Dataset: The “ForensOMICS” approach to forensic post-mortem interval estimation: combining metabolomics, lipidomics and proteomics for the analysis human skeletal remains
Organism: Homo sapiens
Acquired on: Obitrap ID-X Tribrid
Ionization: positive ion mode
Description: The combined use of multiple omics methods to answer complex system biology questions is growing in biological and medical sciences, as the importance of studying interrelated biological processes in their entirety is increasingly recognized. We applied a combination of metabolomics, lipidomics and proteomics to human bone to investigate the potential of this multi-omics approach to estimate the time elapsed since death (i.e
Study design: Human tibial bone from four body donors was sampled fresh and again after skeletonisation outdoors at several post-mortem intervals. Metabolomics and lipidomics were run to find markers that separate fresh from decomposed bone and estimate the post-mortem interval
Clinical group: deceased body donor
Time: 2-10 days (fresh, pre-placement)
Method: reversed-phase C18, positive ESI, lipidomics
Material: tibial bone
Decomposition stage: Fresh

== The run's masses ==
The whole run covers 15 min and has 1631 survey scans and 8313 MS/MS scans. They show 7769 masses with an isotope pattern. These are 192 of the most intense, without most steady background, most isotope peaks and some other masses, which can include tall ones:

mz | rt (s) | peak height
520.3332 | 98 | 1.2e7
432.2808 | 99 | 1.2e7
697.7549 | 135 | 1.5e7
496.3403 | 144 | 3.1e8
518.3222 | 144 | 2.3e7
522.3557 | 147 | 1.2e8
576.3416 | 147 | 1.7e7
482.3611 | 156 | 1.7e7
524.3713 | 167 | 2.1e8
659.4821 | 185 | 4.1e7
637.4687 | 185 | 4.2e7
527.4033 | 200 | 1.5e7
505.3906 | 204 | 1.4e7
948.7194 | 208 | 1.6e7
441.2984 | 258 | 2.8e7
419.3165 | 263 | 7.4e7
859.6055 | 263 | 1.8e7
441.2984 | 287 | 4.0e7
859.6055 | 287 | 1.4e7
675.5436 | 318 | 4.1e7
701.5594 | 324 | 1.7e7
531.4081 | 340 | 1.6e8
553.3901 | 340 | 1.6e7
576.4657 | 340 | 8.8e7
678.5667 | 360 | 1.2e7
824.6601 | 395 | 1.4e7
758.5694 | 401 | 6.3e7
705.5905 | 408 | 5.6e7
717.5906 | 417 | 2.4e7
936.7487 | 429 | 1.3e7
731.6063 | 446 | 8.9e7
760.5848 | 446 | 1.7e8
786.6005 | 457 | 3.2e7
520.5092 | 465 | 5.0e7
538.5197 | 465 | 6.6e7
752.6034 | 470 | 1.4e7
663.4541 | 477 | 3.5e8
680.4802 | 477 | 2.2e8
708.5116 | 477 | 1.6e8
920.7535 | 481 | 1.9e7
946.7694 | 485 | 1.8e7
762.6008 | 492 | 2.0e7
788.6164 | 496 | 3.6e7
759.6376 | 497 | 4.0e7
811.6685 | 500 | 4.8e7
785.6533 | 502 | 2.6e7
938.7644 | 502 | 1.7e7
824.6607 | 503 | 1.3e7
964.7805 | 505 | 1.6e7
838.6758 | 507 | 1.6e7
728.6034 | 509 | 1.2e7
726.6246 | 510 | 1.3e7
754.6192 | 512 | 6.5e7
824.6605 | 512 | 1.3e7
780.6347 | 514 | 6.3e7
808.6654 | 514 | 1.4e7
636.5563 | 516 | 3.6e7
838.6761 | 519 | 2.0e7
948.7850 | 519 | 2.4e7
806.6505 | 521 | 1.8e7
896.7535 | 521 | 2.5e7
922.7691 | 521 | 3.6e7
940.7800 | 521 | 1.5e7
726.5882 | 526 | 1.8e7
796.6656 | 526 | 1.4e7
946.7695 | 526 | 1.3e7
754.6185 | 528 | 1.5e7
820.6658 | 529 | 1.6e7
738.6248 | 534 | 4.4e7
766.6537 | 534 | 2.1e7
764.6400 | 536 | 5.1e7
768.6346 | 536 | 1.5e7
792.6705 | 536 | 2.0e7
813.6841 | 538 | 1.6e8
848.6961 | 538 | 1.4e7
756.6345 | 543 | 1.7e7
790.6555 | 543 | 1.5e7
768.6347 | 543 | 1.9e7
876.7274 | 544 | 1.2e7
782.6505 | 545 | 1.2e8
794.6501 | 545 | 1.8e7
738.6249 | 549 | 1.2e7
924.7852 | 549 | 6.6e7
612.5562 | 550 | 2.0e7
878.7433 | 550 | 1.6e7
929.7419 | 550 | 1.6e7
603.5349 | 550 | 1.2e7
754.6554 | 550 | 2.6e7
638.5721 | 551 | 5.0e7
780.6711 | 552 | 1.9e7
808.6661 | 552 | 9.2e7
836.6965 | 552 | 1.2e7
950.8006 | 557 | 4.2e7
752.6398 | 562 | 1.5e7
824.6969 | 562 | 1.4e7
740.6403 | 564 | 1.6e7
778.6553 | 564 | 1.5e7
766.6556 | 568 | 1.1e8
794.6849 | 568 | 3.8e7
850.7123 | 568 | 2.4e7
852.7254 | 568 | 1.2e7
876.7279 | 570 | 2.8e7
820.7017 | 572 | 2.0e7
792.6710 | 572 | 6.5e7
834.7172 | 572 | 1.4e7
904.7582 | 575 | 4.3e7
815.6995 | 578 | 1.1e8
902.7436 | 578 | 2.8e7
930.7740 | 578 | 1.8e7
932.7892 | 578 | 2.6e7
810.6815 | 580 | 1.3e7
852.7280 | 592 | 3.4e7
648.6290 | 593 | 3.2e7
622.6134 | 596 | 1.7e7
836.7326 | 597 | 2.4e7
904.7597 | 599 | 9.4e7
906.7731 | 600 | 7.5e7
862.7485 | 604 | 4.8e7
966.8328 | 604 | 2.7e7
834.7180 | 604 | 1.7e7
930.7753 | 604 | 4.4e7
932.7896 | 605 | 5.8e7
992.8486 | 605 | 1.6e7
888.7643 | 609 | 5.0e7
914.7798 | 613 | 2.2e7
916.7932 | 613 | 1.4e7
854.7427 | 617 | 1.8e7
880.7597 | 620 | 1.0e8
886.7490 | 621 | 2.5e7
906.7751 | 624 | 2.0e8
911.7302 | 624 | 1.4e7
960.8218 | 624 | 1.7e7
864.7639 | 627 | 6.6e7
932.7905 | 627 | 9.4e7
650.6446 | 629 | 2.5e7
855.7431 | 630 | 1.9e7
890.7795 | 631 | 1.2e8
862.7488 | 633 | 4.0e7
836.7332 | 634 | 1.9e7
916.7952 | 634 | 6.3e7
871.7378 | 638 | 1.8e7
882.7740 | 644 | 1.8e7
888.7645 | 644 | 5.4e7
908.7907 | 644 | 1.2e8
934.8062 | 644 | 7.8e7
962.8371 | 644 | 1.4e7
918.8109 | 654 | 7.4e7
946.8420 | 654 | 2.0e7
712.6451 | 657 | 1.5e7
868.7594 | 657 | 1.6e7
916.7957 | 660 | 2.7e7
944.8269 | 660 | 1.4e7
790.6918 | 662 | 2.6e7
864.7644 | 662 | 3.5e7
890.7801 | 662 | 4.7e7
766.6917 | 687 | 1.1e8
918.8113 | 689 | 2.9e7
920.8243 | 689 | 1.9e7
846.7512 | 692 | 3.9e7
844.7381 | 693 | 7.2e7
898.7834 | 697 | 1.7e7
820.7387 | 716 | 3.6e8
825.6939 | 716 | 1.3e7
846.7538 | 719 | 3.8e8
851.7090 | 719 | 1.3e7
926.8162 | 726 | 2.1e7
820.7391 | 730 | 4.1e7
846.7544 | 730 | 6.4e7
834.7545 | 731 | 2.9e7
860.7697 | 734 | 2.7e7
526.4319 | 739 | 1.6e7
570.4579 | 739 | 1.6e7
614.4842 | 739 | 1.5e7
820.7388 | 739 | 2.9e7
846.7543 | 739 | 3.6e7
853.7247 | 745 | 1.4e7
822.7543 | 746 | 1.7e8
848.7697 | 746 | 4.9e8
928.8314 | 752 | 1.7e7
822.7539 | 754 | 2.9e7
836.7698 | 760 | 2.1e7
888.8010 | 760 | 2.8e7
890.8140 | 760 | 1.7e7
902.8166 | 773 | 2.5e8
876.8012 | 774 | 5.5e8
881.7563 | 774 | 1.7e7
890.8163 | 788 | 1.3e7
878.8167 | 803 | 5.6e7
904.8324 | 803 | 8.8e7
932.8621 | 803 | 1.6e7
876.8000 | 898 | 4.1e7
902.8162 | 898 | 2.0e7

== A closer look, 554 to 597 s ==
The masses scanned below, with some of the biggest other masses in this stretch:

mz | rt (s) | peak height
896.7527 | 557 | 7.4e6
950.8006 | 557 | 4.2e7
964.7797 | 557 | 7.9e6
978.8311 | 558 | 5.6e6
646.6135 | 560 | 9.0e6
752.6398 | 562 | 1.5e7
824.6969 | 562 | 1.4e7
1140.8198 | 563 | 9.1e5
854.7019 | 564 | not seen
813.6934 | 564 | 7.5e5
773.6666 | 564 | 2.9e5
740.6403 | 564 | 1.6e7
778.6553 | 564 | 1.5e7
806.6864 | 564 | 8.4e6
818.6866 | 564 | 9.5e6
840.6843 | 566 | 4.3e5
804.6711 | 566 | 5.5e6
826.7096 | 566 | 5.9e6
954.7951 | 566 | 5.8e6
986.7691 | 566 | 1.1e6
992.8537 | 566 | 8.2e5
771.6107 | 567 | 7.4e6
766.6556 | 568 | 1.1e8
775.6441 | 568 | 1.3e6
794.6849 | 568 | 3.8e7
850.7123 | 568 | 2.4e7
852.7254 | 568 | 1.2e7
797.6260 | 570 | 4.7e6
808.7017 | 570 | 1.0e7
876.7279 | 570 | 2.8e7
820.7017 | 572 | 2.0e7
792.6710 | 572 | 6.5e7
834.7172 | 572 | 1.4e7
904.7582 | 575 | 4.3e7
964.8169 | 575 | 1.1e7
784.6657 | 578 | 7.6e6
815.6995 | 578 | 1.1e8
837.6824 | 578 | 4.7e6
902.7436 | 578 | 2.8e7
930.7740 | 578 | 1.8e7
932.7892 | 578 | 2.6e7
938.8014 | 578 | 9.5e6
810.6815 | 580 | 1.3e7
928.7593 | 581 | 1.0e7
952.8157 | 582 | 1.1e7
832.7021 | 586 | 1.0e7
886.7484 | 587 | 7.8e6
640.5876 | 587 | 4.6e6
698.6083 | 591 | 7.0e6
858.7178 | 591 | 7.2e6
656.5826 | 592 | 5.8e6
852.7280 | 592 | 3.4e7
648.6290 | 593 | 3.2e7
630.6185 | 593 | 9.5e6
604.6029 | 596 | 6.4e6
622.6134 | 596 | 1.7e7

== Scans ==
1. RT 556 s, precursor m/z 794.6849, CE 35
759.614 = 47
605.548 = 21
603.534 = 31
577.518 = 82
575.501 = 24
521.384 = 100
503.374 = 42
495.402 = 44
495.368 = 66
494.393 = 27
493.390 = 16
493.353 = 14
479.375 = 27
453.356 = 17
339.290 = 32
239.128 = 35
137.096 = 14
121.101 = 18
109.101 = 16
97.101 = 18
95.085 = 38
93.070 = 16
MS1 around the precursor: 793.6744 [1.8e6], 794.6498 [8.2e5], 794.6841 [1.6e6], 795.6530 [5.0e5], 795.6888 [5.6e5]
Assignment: Tentative composition C48H92NO7+. This scan alone may not settle the call. Estimated probability 0.74.
Assigned peaks: 605.548: C39H73O4+ loss of C9H19NO3; 603.534: C39H71O4+ loss of C9H21NO3; 577.518: C37H69O4+; 575.501: C37H67O4+; 495.402: C30H55O5+; 495.368: C29H51O6+; 493.390: C30H53O5+; 479.375: C29H51O5+; 453.356: C27H49O5+; 339.290: C21H39O3+; 239.128: C13H19O4+; 137.096: C9H13O+; 121.101: C9H13+; 109.101: C8H13+; 97.101: C7H13+; 95.085: C7H11+; 93.070: C7H9+

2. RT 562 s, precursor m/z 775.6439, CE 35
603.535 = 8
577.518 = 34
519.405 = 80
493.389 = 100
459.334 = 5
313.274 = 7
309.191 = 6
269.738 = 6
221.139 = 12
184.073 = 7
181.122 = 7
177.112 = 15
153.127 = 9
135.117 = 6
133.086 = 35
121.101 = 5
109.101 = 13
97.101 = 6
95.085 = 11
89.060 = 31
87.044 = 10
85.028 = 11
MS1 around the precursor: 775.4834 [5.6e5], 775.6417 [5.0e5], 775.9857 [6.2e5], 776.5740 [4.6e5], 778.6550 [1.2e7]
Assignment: Tentative composition C48H87O7+. The spectrum may be mixed.
Assigned peaks: 603.535: C39H71O4+ loss of C9H16O3; 577.518: C37H69O4+ loss of C11H18O3; 519.405: C32H55O5+; 493.389: C30H53O5+; 313.274: C19H37O3+; 309.191: C14H29O7+; 181.122: C11H17O2+; 153.127: C10H17O+; 135.117: C10H15+; 121.101: C9H13+; 109.101: C8H13+; 97.101: C7H13+; 95.085: C7H11+; 87.044: C4H7O2+; 85.028: C4H5O2+

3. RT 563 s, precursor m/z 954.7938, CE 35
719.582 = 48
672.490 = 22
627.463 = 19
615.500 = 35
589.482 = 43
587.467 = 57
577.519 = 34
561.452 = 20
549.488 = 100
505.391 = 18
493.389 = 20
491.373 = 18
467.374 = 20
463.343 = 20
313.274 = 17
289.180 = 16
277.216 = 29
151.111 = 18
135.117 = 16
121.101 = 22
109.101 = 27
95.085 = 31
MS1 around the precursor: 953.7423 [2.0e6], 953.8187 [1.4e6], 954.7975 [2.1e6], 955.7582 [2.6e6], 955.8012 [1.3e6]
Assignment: Low-mass fragments fit 151.111 C10H15O+, 135.117 C10H15+, 121.101 C9H13+, 109.101 C8H13+, 95.085 C7H11+. Formula: undetermined. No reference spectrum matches.

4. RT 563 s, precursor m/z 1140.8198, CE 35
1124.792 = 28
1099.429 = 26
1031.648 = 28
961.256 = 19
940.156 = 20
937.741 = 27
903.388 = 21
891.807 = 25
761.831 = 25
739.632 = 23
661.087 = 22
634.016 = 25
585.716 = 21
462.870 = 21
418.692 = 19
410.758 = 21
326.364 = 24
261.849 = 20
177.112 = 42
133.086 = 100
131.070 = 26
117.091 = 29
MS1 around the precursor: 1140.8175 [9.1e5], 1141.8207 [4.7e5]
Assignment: Tentative composition C56H118NO21+. Much of the strong signal is not assigned to this ion.

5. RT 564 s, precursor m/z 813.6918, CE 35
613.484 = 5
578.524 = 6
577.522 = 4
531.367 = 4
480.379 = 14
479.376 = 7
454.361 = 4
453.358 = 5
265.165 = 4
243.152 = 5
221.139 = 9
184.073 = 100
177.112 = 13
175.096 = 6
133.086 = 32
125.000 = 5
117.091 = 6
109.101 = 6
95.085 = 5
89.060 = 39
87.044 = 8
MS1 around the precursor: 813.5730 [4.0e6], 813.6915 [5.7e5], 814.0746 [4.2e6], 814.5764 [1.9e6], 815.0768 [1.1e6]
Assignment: Low-mass fragments fit 117.091 C6H13O2+, 109.101 C8H13+, 89.060 C4H9O2+, 87.044 C4H7O2+. Formula: undetermined. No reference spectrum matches. The spectrum may be mixed.

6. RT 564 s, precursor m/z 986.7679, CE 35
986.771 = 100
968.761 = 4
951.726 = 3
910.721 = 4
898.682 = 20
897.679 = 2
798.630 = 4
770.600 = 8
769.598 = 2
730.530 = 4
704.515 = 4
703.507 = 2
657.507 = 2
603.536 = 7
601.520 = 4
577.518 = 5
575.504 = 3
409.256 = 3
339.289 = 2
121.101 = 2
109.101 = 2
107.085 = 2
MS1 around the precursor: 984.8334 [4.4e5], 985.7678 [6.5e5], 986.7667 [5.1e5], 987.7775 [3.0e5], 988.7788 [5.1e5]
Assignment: Low-mass fragments fit 121.101 C9H13+, 109.101 C8H13+, 107.085 C8H11+. Formula: undetermined. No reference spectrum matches.

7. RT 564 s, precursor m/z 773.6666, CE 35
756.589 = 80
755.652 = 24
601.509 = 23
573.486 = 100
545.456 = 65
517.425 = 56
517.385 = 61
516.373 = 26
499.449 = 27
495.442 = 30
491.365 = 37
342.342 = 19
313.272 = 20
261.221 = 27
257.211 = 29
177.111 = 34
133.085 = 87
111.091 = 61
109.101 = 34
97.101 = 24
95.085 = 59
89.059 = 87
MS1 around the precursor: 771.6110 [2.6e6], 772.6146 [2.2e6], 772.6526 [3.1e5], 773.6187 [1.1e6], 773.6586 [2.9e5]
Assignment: Likely formula C49H88O6 ([M+H]+, ion C49H89O6+). Estimated probability 0.85. Likely class: Glycerolipids.
Assigned peaks: 755.652: C49H87O5+ loss of H2O; 573.486: C37H65O4+; 545.456: C35H61O4+; 517.425: C33H57O4+; 499.449: C34H59O2+; 495.442: C31H59O4+; 313.272: C19H37O3+; 261.221: C18H29O+; 257.211: C15H29O3+; 109.101: C8H13+; 97.101: C7H13+; 95.085: C7H11+

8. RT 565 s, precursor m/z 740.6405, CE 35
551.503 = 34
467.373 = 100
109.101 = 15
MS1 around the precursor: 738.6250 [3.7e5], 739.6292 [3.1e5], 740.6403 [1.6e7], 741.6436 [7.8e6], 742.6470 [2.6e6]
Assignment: Tentative composition C44H86NO7+.
Assigned peaks: 551.503: C35H67O4+ loss of C9H19NO3; 467.373: C28H51O5+; 109.101: C8H13+

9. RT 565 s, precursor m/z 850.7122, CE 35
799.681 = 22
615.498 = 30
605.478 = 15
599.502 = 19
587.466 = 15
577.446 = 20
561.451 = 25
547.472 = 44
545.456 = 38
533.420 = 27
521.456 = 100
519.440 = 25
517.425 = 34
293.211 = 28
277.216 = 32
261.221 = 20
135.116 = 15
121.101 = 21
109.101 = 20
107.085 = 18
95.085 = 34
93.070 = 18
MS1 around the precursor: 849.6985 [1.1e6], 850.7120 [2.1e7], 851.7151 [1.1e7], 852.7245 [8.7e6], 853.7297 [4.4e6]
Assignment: Tentative composition C51H96NO8+.
Assigned peaks: 605.478: C37H65O6+; 577.446: C35H61O6+; 561.451: C35H61O5+; 547.472: C35H63O4+; 545.456: C35H61O4+; 533.420: C33H57O5+; 521.456: C33H61O4+; 519.440: C33H59O4+; 517.425: C33H57O4+; 293.211: C18H29O3+; 277.216: C18H29O2+; 261.221: C18H29O+; 135.116: C10H15+; 121.101: C9H13+; 109.101: C8H13+; 107.085: C8H11+; 95.085: C7H11+; 93.070: C7H9+

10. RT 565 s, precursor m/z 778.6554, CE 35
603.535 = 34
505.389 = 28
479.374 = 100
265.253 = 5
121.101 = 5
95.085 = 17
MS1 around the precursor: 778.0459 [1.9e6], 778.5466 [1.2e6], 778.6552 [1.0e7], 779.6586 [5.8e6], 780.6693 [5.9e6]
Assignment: Tentative composition C47H88NO7+.
Assigned peaks: 603.535: C39H71O4+ loss of C8H17NO3; 505.389: C31H53O5+; 479.374: C29H51O5+; 265.253: C18H33O+; 121.101: C9H13+; 95.085: C7H11+

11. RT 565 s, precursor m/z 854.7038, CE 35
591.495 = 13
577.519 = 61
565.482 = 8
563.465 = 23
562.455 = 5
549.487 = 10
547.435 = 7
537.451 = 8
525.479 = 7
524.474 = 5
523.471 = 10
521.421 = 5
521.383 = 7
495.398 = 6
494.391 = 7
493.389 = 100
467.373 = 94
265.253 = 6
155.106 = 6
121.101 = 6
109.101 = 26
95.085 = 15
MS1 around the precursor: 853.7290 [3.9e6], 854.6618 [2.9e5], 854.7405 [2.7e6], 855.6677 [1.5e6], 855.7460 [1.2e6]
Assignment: Low-mass fragments fit 155.106 C9H15O2+, 121.101 C9H13+, 109.101 C8H13+, 95.085 C7H11+. Formula: undetermined. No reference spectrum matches.

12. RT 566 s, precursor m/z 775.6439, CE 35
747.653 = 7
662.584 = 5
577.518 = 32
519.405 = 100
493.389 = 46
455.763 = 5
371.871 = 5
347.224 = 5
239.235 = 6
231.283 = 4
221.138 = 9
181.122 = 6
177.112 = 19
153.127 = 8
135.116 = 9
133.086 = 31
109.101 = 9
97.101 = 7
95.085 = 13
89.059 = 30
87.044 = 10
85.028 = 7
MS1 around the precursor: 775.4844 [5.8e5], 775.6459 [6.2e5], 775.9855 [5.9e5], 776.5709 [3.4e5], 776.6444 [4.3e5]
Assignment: Tentative composition C48H87O7+. The spectrum may be mixed.
Assigned peaks: 577.518: C37H69O4+ loss of C11H18O3; 519.405: C32H55O5+; 493.389: C30H53O5+; 181.122: C11H17O2+; 153.127: C10H17O+; 135.116: C10H15+; 109.101: C8H13+; 97.101: C7H13+; 95.085: C7H11+; 87.044: C4H7O2+; 85.028: C4H5O2+

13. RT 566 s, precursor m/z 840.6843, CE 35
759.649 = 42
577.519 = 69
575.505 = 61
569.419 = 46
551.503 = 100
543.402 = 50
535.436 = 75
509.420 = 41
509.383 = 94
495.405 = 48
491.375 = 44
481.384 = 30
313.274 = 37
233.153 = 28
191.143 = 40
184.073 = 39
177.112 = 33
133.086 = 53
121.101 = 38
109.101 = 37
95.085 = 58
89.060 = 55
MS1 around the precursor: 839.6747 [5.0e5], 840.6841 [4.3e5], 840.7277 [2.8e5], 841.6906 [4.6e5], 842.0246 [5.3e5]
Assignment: Low-mass fragments fit 121.101 C9H13+, 109.101 C8H13+, 95.085 C7H11+, 89.060 C4H9O2+. Formula: undetermined. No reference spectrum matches.

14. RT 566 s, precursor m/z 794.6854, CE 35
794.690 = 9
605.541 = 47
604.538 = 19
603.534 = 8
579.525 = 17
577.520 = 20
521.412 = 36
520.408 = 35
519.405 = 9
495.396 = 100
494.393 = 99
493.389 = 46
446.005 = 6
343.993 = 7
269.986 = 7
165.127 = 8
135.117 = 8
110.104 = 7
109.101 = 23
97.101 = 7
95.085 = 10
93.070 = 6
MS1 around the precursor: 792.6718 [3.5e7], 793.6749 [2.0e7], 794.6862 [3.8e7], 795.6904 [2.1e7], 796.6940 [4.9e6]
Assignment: Tentative composition C48H92NO7+.

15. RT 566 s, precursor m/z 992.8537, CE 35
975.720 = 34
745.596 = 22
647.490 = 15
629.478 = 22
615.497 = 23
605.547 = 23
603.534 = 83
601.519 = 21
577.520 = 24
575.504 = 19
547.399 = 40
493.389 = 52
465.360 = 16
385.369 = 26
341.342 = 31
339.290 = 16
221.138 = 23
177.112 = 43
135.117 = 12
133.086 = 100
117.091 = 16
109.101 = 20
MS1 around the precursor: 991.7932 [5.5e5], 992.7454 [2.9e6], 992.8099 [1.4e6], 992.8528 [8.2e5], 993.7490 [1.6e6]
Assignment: Low-mass fragments fit 135.117 C10H15+, 117.091 C6H13O2+, 109.101 C8H13+. Formula: undetermined. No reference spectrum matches. The spectrum may be mixed.

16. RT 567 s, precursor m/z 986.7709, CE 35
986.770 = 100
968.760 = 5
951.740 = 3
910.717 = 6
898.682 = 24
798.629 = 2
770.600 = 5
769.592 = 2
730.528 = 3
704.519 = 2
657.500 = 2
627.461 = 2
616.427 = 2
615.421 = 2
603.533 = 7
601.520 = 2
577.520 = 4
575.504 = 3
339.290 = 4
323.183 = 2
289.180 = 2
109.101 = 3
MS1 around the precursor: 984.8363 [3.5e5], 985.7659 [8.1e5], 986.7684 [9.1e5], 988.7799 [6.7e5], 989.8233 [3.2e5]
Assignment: Neutral losses: H2O to 968.760. Low-mass fragments fit 109.101 C8H13+. Formula: undetermined. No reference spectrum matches.

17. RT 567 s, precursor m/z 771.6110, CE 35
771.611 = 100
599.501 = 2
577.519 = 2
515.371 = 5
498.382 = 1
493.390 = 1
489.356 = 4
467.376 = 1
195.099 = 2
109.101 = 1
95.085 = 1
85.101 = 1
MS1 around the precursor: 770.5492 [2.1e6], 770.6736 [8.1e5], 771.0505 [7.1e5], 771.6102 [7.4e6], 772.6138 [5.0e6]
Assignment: Tentative composition C46H84NaO7+.
Assigned peaks: 771.611: C46H84NaO7+ precursor; 577.519: C37H69O4+ loss of C9H15NaO3; 515.371: C30H52NaO5+; 195.099: C9H16NaO3+; 109.101: C8H13+; 95.085: C7H11+; 85.101: C6H13+

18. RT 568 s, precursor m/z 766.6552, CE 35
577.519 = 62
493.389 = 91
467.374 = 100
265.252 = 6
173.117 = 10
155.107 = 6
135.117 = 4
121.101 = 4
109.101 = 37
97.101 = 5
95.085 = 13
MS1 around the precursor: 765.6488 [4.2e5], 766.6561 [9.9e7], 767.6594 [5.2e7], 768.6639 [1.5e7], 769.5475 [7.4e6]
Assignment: Tentative composition C46H88NO7+.
Assigned peaks: 577.519: C37H69O4+ loss of C9H19NO3; 493.389: C30H53O5+; 467.374: C28H51O5+; 265.252: C18H33O+; 173.117: C9H17O3+; 155.107: C9H15O2+; 135.117: C10H15+; 121.101: C9H13+; 109.101: C8H13+; 97.101: C7H13+; 95.085: C7H11+

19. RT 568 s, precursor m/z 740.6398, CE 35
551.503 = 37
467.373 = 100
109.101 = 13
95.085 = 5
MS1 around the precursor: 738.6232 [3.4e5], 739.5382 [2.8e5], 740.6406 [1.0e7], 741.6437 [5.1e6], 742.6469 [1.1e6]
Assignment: Tentative composition C44H86NO7+.
Assigned peaks: 551.503: C35H67O4+ loss of C9H19NO3; 467.373: C28H51O5+; 109.101: C8H13+; 95.085: C7H11+

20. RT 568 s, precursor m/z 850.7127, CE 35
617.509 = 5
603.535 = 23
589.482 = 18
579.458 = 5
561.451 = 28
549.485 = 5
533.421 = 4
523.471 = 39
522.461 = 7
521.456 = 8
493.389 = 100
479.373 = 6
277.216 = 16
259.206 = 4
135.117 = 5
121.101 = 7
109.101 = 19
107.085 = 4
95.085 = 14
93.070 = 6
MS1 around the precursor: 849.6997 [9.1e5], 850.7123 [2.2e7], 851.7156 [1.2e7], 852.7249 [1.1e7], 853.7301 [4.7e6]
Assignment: Tentative composition C51H96NO8+.
Assigned peaks: 603.535: C39H71O4+; 589.482: C37H65O5+; 561.451: C35H61O5+; 549.485: C35H65O4+; 533.421: C33H57O5+; 523.471: C33H63O4+; 521.456: C33H61O4+; 493.389: C30H53O5+; 479.373: C29H51O5+; 277.216: C18H29O2+; 259.206: C18H27O+; 135.117: C10H15+; 121.101: C9H13+; 109.101: C8H13+; 107.085: C8H11+; 95.085: C7H11+; 93.070: C7H9+

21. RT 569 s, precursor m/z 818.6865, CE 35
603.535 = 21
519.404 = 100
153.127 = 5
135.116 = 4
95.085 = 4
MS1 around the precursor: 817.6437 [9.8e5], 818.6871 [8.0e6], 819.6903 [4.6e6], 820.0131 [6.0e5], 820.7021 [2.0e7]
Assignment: Tentative composition C50H92NO7+.
Assigned peaks: 603.535: C39H71O4+; 519.404: C32H55O5+; 153.127: C10H17O+; 135.116: C10H15+; 95.085: C7H11+

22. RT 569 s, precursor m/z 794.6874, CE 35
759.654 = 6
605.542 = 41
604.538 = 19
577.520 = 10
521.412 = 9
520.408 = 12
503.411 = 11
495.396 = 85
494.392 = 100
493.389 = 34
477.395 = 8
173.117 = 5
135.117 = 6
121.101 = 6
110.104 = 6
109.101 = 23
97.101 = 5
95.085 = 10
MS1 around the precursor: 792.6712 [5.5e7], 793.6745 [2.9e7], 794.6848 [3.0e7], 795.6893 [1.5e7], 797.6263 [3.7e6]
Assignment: Tentative composition C48H92NO7+.

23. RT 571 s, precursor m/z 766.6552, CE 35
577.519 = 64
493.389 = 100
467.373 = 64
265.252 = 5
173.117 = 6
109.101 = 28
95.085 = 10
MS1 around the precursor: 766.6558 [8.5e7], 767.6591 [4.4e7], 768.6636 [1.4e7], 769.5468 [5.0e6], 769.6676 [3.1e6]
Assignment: Tentative composition C46H88NO7+.
Assigned peaks: 577.519: C37H69O4+ loss of C9H19NO3; 493.389: C30H53O5+; 467.373: C28H51O5+; 265.252: C18H33O+; 173.117: C9H17O3+; 109.101: C8H13+; 95.085: C7H11+

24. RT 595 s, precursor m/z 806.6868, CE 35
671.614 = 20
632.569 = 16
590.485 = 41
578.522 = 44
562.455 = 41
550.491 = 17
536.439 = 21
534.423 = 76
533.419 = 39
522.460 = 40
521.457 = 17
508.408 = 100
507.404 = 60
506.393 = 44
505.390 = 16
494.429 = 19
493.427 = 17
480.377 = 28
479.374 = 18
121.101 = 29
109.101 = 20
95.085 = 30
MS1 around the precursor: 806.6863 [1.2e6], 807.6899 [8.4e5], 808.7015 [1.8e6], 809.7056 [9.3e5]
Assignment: Low-mass fragments fit 121.101 C9H13+, 109.101 C8H13+, 95.085 C7H11+. Formula: undetermined. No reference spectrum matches.

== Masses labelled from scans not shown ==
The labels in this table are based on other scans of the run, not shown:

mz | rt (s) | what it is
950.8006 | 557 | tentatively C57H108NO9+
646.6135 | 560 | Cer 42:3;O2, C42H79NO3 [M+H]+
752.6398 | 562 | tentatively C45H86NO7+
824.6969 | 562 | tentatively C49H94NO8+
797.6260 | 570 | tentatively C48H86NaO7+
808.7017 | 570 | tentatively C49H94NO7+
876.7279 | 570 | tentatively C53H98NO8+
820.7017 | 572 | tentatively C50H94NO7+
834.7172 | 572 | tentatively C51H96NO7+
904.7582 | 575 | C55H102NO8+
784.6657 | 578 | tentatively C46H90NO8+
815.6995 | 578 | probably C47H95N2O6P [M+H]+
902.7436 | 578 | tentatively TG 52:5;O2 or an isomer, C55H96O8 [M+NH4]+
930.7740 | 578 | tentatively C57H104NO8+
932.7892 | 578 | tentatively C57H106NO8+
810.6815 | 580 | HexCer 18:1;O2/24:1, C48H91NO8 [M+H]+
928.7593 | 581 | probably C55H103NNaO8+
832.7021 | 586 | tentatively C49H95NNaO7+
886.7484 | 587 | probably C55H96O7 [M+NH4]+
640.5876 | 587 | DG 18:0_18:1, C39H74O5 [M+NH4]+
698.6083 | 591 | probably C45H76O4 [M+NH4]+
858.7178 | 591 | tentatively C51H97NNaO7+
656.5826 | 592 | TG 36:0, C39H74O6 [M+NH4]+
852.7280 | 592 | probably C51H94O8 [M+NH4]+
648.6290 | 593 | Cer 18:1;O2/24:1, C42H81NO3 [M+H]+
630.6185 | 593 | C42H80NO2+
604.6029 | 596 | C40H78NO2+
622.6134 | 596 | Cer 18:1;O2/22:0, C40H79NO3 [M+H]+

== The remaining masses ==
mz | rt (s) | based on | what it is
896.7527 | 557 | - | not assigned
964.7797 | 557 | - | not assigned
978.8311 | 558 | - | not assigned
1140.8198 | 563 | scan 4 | tentatively C56H118NO21+ (the spectrum may be mixed)
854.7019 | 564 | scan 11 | not assigned
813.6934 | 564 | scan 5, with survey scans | probably an isotope peak of 812.6948
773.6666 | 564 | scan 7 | probably C49H88O6 [M+H]+
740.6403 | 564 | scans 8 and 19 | tentatively C44H86NO7+
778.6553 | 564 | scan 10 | tentatively C47H88NO7+
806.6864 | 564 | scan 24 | not assigned
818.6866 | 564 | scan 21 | tentatively C50H92NO7+
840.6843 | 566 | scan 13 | not assigned
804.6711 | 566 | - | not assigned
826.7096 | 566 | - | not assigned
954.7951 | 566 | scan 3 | not assigned
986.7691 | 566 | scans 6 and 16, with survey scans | probably an isotope peak of 985.7676
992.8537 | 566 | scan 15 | not assigned
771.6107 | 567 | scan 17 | tentatively C46H84NaO7+
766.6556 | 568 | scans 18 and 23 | tentatively C46H88NO7+
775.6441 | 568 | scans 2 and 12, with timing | probably [M+H]+ of the molecule that gives 797.6260 (tentatively C48H86O7)
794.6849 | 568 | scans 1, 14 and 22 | tentatively C48H92NO7+
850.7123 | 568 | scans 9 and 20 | tentatively C51H96NO8+
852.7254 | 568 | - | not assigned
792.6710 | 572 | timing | probably [M+NH4]+ of the molecule that gives 797.6260 (tentatively C48H86O7)
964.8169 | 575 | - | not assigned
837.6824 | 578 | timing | probably [M+Na]+ of the molecule that gives 815.6995 (C47H95N2O6P)
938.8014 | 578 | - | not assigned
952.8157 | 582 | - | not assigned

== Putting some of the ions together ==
- At 570 s, 3 masses probably come from one molecule, C48H86O7: 797.6260 [M+Na]+, 775.6441 [M+H]+ and 792.6710 [M+NH4]+.
- At 578 s, 2 masses probably come from one molecule, C47H95N2O6P: 815.6995 [M+H]+ and 837.6824 [M+Na]+.